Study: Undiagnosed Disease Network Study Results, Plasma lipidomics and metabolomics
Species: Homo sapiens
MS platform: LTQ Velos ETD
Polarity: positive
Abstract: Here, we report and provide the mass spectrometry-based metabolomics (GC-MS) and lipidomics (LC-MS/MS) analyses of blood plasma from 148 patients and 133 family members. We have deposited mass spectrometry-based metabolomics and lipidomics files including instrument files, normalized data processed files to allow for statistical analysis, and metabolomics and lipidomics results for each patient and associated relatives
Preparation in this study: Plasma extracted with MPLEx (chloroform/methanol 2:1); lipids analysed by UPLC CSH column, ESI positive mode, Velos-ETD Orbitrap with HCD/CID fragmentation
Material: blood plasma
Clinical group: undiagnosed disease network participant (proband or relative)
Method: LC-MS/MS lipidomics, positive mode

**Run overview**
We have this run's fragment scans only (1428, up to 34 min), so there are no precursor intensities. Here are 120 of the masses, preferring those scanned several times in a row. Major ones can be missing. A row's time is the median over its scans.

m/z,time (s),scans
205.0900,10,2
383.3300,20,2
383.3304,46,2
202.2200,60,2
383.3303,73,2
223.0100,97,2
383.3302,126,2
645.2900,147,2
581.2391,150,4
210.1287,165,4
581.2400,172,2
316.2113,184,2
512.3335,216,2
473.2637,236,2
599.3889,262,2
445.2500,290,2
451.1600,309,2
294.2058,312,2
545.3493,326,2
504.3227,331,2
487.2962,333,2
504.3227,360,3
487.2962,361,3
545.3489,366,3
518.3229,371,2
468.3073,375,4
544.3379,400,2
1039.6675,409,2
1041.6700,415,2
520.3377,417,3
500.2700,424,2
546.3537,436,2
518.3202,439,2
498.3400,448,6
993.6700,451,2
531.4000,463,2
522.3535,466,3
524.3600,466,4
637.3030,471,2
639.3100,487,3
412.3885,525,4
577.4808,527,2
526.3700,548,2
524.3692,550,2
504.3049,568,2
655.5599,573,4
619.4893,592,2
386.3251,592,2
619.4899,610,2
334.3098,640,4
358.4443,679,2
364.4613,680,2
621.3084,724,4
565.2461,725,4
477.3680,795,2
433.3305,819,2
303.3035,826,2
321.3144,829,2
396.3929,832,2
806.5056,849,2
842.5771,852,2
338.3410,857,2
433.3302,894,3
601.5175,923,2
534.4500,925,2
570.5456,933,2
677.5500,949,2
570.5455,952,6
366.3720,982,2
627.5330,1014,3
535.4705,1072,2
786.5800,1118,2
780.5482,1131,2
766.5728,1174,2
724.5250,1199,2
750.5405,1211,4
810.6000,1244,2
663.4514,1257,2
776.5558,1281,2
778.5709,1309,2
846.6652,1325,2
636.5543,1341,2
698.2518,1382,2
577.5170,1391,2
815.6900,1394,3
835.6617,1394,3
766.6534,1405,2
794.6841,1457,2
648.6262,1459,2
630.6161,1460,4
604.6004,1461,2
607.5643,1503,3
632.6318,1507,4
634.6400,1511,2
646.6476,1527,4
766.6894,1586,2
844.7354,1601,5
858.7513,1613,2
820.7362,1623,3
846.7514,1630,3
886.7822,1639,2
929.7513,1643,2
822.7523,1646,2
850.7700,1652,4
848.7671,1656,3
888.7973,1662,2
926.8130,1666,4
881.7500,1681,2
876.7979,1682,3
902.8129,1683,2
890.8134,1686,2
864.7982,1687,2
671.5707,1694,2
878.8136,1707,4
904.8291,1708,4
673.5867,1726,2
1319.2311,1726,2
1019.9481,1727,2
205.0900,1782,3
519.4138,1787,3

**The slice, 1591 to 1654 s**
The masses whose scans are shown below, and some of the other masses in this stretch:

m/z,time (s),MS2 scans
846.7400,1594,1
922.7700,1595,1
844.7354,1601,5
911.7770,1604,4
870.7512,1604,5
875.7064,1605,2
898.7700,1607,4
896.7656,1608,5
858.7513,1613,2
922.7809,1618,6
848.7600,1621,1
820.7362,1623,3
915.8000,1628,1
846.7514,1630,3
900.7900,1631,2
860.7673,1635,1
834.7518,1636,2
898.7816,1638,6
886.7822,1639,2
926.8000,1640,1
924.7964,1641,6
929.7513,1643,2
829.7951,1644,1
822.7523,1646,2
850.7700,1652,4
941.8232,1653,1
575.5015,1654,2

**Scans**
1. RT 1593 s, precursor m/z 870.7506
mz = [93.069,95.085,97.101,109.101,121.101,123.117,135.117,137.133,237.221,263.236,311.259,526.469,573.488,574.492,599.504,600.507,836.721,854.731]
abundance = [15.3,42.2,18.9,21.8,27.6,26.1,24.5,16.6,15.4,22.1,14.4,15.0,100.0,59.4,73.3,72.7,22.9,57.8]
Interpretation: [M+NH4]+ of TG 52:5, C55H96O6 (rule-based lipid annotation).
Annotated peaks:
  93.069 = C7H9+
  95.085 = C7H11+
  97.101 = C7H13+
  109.101 = C8H13+
  121.101 = C9H13+
  123.117 = C9H15+
  135.117 = C10H15+
  137.133 = C10H17+
  237.221 = C16H29O+
  263.236 = C18H31O+
  311.259 = C22H33N+•
  573.488 = C37H65O4+
  599.504 = C39H67O4+
  836.721 = C55H96O5+•

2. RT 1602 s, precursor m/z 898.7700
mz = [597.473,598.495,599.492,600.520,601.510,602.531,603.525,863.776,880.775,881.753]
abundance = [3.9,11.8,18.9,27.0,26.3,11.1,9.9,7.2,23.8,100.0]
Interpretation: Tentative composition C57H102NO6+. The selected precursor is its M+2 isotope peak.

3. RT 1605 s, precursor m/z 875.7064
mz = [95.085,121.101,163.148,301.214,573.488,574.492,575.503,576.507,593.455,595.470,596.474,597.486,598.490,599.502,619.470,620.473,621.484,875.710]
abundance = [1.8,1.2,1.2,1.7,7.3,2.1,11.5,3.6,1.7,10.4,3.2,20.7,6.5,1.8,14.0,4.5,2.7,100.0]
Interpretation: Elutes with scan 1, and together they fit one molecule, C55H96O6, as [M+NH4]+ there and [M+Na]+ here. The ion is then C55H96NaO6+.
Annotated peaks:
  95.085 = C7H11+
  121.101 = C9H13+
  163.148 = C12H19+
  301.214 = C18H30NaO2+
  573.488 = C37H65O4+
  619.470 = C39H64NaO4+
  621.484 = C39H66NaO4+
  875.710 = precursor

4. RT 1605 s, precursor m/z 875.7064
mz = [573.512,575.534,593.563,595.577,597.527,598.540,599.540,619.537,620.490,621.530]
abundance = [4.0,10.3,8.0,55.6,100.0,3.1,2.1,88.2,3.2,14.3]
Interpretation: This mass peaks at the same time as that of scan 1, and together they fit one molecule, C55H96O6, as [M+NH4]+ there and [M+Na]+ here. So this ion is probably C55H96NaO6+.

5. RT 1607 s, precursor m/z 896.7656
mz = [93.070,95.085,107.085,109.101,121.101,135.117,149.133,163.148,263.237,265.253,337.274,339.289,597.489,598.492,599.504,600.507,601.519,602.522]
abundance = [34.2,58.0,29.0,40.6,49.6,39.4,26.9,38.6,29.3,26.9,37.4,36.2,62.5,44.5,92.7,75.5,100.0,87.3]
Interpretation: Level 3: TG 54:6 | C57H98O6 | [M+NH4]+.
Annotated peaks:
  93.070 = C7H9+
  95.085 = C7H11+
  107.085 = C8H11+
  109.101 = C8H13+
  121.101 = C9H13+
  135.117 = C10H15+
  149.133 = C11H17+
  163.148 = C12H19+
  263.237 = C18H31O+
  265.253 = C18H33O+
  337.274 = C21H37O3+
  339.289 = C21H39O3+
  597.489 = C39H65O4+
  599.504 = C39H67O4+
  601.519 = C39H69O4+

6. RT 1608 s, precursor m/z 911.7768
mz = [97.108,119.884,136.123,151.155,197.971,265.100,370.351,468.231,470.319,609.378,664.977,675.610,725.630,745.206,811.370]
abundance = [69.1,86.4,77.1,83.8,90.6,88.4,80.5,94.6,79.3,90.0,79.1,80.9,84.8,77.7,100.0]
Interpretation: Tentative composition C57H103N2O6+. Another ion of the same compound would help confirm this.

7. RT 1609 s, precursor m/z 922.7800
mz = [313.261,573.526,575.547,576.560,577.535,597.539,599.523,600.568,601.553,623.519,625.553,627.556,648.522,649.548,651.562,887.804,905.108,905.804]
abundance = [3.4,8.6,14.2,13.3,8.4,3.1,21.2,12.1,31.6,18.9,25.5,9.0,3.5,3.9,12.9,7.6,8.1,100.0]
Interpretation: Tentative composition C59H104NO6+.

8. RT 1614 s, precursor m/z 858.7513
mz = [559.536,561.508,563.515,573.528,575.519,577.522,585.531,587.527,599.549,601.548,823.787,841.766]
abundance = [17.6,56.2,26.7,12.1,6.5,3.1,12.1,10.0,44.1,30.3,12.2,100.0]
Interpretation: Ion formula C54H100NO6+; adduct and structure open. A better scan would help confirm this.

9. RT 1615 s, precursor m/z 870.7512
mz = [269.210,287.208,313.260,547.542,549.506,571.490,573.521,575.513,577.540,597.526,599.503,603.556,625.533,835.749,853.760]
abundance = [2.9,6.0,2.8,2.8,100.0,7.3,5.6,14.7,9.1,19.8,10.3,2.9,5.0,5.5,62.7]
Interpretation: Tentative composition C55H100NO6+.

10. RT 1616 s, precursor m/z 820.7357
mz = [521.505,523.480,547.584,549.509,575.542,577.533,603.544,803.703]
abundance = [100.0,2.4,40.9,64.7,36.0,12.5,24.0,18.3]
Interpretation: Ion formula C51H98NO6+; adduct and structure open. A better scan would help confirm this.

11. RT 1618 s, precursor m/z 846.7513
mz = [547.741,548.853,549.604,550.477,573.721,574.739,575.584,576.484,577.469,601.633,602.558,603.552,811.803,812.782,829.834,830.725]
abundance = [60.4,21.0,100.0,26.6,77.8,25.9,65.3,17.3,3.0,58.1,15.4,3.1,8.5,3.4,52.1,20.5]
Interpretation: Tentative composition C53H100NO6+.

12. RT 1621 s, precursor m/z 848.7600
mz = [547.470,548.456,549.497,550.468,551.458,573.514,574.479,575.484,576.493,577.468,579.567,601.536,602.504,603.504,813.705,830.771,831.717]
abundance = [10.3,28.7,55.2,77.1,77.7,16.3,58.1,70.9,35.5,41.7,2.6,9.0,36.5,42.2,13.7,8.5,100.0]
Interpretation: Tentative composition C53H100NO6+. The selected precursor is its M+2 isotope peak.

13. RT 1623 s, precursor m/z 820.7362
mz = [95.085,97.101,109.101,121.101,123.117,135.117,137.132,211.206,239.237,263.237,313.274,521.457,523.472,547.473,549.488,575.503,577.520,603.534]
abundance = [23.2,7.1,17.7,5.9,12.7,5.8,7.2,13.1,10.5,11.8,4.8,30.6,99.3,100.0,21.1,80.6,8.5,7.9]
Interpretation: [M+NH4]+ of TG 48:2, C51H94O6 (rule-based lipid annotation). Sum composition; the individual chains are not resolved.
Annotated peaks:
  95.085 = C7H11+
  97.101 = C7H13+
  109.101 = C8H13+
  121.101 = C9H13+
  123.117 = C9H15+
  135.117 = C10H15+
  137.132 = C10H17+
  211.206 = C14H27O+
  239.237 = C16H31O+
  263.237 = C18H31O+
  313.274 = C19H37O3+
  521.457 = C33H61O4+
  523.472 = C33H63O4+
  547.473 = C35H63O4+
  549.488 = C35H65O4+
  575.503 = C37H67O4+
  577.520 = C37H69O4+
  603.534 = C39H71O4+

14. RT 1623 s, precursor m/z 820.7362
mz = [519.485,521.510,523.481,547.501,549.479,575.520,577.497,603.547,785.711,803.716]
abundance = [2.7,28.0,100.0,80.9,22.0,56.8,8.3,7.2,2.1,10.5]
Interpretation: Tentative composition C51H98NO6+. A better scan would help confirm this.

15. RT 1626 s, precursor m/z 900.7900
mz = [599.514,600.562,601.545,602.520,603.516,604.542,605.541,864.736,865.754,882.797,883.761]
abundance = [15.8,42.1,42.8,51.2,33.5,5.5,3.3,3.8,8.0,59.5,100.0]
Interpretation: Ion formula C57H104NO6+; adduct and structure open. The selected precursor is its M+2 isotope peak.

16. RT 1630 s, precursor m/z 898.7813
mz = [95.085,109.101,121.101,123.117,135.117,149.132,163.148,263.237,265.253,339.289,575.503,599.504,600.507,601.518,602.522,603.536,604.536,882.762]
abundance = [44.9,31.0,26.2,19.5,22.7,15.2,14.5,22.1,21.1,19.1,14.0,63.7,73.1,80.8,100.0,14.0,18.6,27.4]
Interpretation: [M+NH4]+ of TG 54:5, C57H100O6 (rule-based lipid annotation).
Annotated peaks:
  95.085 = C7H11+
  109.101 = C8H13+
  121.101 = C9H13+
  123.117 = C9H15+
  135.117 = C10H15+
  149.132 = C11H17+
  163.148 = C12H19+
  263.237 = C18H31O+
  265.253 = C18H33O+
  339.289 = C21H39O3+
  575.503 = C37H67O4+
  599.504 = C39H67O4+
  601.518 = C39H69O4+
  603.536 = C39H71O4+

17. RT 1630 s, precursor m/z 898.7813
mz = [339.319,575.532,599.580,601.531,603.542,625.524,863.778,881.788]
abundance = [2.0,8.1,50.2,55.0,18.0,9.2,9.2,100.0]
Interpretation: Tentative composition C57H104NO6+.

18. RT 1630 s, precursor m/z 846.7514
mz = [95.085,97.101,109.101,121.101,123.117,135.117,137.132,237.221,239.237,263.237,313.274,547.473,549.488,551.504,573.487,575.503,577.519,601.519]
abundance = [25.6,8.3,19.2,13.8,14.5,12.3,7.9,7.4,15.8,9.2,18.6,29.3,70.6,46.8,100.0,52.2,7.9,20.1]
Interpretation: [M+NH4]+ of TG 50:3, C53H96O6 (rule-based lipid annotation).
Annotated peaks:
  95.085 = C7H11+
  97.101 = C7H13+
  109.101 = C8H13+
  121.101 = C9H13+
  123.117 = C9H15+
  135.117 = C10H15+
  137.132 = C10H17+
  237.221 = C16H29O+
  239.237 = C16H31O+
  263.237 = C18H31O+
  313.274 = C19H37O3+
  547.473 = C35H63O4+
  549.488 = C35H65O4+
  551.504 = C35H67O4+
  573.487 = C37H65O4+
  575.503 = C37H67O4+
  577.519 = C37H69O4+
  601.519 = C39H69O4+

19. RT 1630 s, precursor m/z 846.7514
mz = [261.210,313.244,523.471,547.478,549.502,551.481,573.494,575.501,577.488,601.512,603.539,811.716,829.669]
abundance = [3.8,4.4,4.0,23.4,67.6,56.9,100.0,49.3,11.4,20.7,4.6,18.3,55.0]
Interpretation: Ion formula C53H100NO6+; adduct and structure open.

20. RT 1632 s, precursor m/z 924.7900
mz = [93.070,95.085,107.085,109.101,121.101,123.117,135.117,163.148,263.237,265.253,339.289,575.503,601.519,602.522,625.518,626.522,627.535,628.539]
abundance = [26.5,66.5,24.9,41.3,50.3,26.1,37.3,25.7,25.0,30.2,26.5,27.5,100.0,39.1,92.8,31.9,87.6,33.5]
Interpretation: Tentative composition C59H104NO6+.

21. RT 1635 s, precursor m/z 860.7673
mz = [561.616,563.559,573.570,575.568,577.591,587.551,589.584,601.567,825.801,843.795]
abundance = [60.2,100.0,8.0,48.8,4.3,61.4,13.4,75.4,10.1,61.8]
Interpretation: Tentative composition C54H102NO6+.

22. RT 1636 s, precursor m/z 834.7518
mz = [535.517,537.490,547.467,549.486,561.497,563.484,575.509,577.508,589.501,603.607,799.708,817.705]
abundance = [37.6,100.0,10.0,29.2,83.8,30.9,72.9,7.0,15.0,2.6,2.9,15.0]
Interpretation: Ion formula C52H100NO6+; adduct and structure open.

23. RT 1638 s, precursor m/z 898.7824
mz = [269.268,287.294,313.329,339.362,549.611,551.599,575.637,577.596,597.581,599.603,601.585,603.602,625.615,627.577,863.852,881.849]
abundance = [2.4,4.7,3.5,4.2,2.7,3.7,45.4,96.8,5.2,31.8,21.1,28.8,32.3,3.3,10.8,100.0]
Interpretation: Tentative composition C57H104NO6+.

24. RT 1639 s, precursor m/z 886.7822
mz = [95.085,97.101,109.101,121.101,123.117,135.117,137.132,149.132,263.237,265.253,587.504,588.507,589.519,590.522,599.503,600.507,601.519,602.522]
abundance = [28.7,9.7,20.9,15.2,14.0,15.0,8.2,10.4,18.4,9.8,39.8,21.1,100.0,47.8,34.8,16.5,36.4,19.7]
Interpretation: Lipid: TG 53:4 (C56H100O6, [M+NH4]+).
Annotated peaks:
  95.085 = C7H11+
  97.101 = C7H13+
  109.101 = C8H13+
  121.101 = C9H13+
  123.117 = C9H15+
  135.117 = C10H15+
  137.132 = C10H17+
  149.132 = C11H17+
  263.237 = C18H31O+
  265.253 = C18H33O+
  587.504 = C38H67O4+
  589.519 = C38H69O4+
  599.503 = C39H67O4+
  601.519 = C39H69O4+

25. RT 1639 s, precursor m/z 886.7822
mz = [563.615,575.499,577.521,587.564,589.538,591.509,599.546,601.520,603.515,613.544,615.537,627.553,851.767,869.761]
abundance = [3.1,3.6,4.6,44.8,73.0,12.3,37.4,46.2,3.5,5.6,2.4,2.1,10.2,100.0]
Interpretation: Ion formula C56H104NO6+; adduct and structure open. Likely class: Glycerolipids.
Annotated peaks:
  577.521 = C37H69O4+
  587.564 = C39H73NO2+•
  589.538 = C35H73O6+
  601.520 = C39H69O4+
  869.761 = C56H101O6+

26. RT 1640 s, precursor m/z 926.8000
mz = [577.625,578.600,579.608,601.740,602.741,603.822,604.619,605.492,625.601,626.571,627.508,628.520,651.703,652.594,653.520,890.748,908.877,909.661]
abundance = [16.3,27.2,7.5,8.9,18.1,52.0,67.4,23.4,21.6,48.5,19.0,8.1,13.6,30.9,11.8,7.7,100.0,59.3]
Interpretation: Tentative composition C59H106NO6+. The selected precursor is its M+2 isotope peak.

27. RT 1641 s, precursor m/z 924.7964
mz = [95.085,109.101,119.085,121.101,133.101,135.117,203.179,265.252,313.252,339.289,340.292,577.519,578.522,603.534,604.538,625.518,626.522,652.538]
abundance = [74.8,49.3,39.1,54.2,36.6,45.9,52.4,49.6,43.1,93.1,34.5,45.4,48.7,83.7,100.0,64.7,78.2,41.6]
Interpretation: triacylglycerol; TG 56:6; C59H102O6; [M+NH4]+. Sum composition; the individual chains are not resolved.
Annotated peaks:
  95.085 = C7H11+
  109.101 = C8H13+
  119.085 = C9H11+
  121.101 = C9H13+
  133.101 = C10H13+
  135.117 = C10H15+
  203.179 = C15H23+
  265.252 = C18H33O+
  313.252 = C22H33O+
  339.289 = C21H39O3+
  577.519 = C37H69O4+
  603.534 = C39H71O4+
  625.518 = C41H69O4+

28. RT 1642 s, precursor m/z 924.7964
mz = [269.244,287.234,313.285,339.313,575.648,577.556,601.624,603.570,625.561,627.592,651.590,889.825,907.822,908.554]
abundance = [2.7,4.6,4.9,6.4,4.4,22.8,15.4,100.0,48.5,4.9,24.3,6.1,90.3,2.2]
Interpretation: Tentative composition C59H106NO6+. A better scan would help confirm this.
Annotated peaks:
  575.648 = C41H83+
  577.556 = C38H73O3+
  603.570 = C40H75O3+
  627.592 = C39H79O5+
  651.590 = C41H79O5+

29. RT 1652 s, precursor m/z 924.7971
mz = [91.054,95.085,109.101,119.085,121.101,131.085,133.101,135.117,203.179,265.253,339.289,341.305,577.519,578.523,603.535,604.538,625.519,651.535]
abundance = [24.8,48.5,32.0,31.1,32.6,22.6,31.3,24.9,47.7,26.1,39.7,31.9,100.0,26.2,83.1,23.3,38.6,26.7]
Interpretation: Level 3: TG 56:6 | C59H102O6 | [M+NH4]+.
Annotated peaks:
  91.054 = C7H7+
  95.085 = C7H11+
  109.101 = C8H13+
  119.085 = C9H11+
  121.101 = C9H13+
  131.085 = C10H11+
  133.101 = C10H13+
  135.117 = C10H15+
  203.179 = C15H23+
  265.253 = C18H33O+
  339.289 = C21H39O3+
  341.305 = C21H41O3+
  577.519 = C37H69O4+
  603.535 = C39H71O4+
  625.519 = C41H69O4+
  651.535 = C43H71O4+

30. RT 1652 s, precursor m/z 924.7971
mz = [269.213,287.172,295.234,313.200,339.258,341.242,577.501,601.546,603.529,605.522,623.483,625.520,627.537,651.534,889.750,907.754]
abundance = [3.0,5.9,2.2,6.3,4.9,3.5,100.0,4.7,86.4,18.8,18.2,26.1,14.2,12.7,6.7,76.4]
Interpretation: Ion formula C59H106NO6+; adduct and structure open.

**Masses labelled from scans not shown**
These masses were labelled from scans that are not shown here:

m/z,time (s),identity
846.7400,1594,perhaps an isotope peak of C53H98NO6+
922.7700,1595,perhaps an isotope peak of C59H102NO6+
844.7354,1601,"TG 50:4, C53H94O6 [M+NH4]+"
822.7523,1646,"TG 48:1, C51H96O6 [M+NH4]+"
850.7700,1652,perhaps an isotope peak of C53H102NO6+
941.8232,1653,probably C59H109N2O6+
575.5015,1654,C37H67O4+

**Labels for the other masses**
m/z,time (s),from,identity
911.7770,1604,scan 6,tentatively C57H103N2O6+
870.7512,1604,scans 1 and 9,"TG 52:5, C55H96O6 [M+NH4]+"
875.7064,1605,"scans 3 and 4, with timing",probably [M+Na]+ of the molecule that gives 870.7512 (TG 52:5)
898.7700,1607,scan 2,perhaps an isotope peak of C57H102NO6+
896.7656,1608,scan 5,"TG 54:6, C57H98O6 [M+NH4]+"
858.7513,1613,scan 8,probably C54H100NO6+
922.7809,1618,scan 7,tentatively C59H104NO6+
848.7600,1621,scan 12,perhaps an isotope peak of C53H100NO6+
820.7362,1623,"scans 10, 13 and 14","TG 48:2, C51H94O6 [M+NH4]+"
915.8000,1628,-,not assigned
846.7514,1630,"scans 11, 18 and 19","TG 50:3, C53H96O6 [M+NH4]+"
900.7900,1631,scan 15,perhaps an isotope peak of C57H104NO6+
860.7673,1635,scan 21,tentatively C54H102NO6+
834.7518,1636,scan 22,probably C52H100NO6+
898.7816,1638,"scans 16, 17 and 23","TG 54:5, C57H100O6 [M+NH4]+"
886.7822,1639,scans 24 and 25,"TG 53:4, C56H100O6 [M+NH4]+"
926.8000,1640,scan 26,perhaps an isotope peak of C59H106NO6+
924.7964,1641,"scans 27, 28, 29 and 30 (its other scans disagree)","TG 56:6, C59H102O6 [M+NH4]+"
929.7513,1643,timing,probably [M+Na]+ of the molecule that gives 924.7964 (TG 56:6)
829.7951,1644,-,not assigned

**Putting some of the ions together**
- At 1604 s, 2 masses probably come from one molecule, TG 52:5 (C55H96O6): 870.7512 [M+NH4]+ and 875.7064 [M+Na]+.
- At 1641 s, 2 masses probably come from one molecule, TG 56:6 (C59H102O6): 924.7964 [M+NH4]+ and 929.7513 [M+Na]+.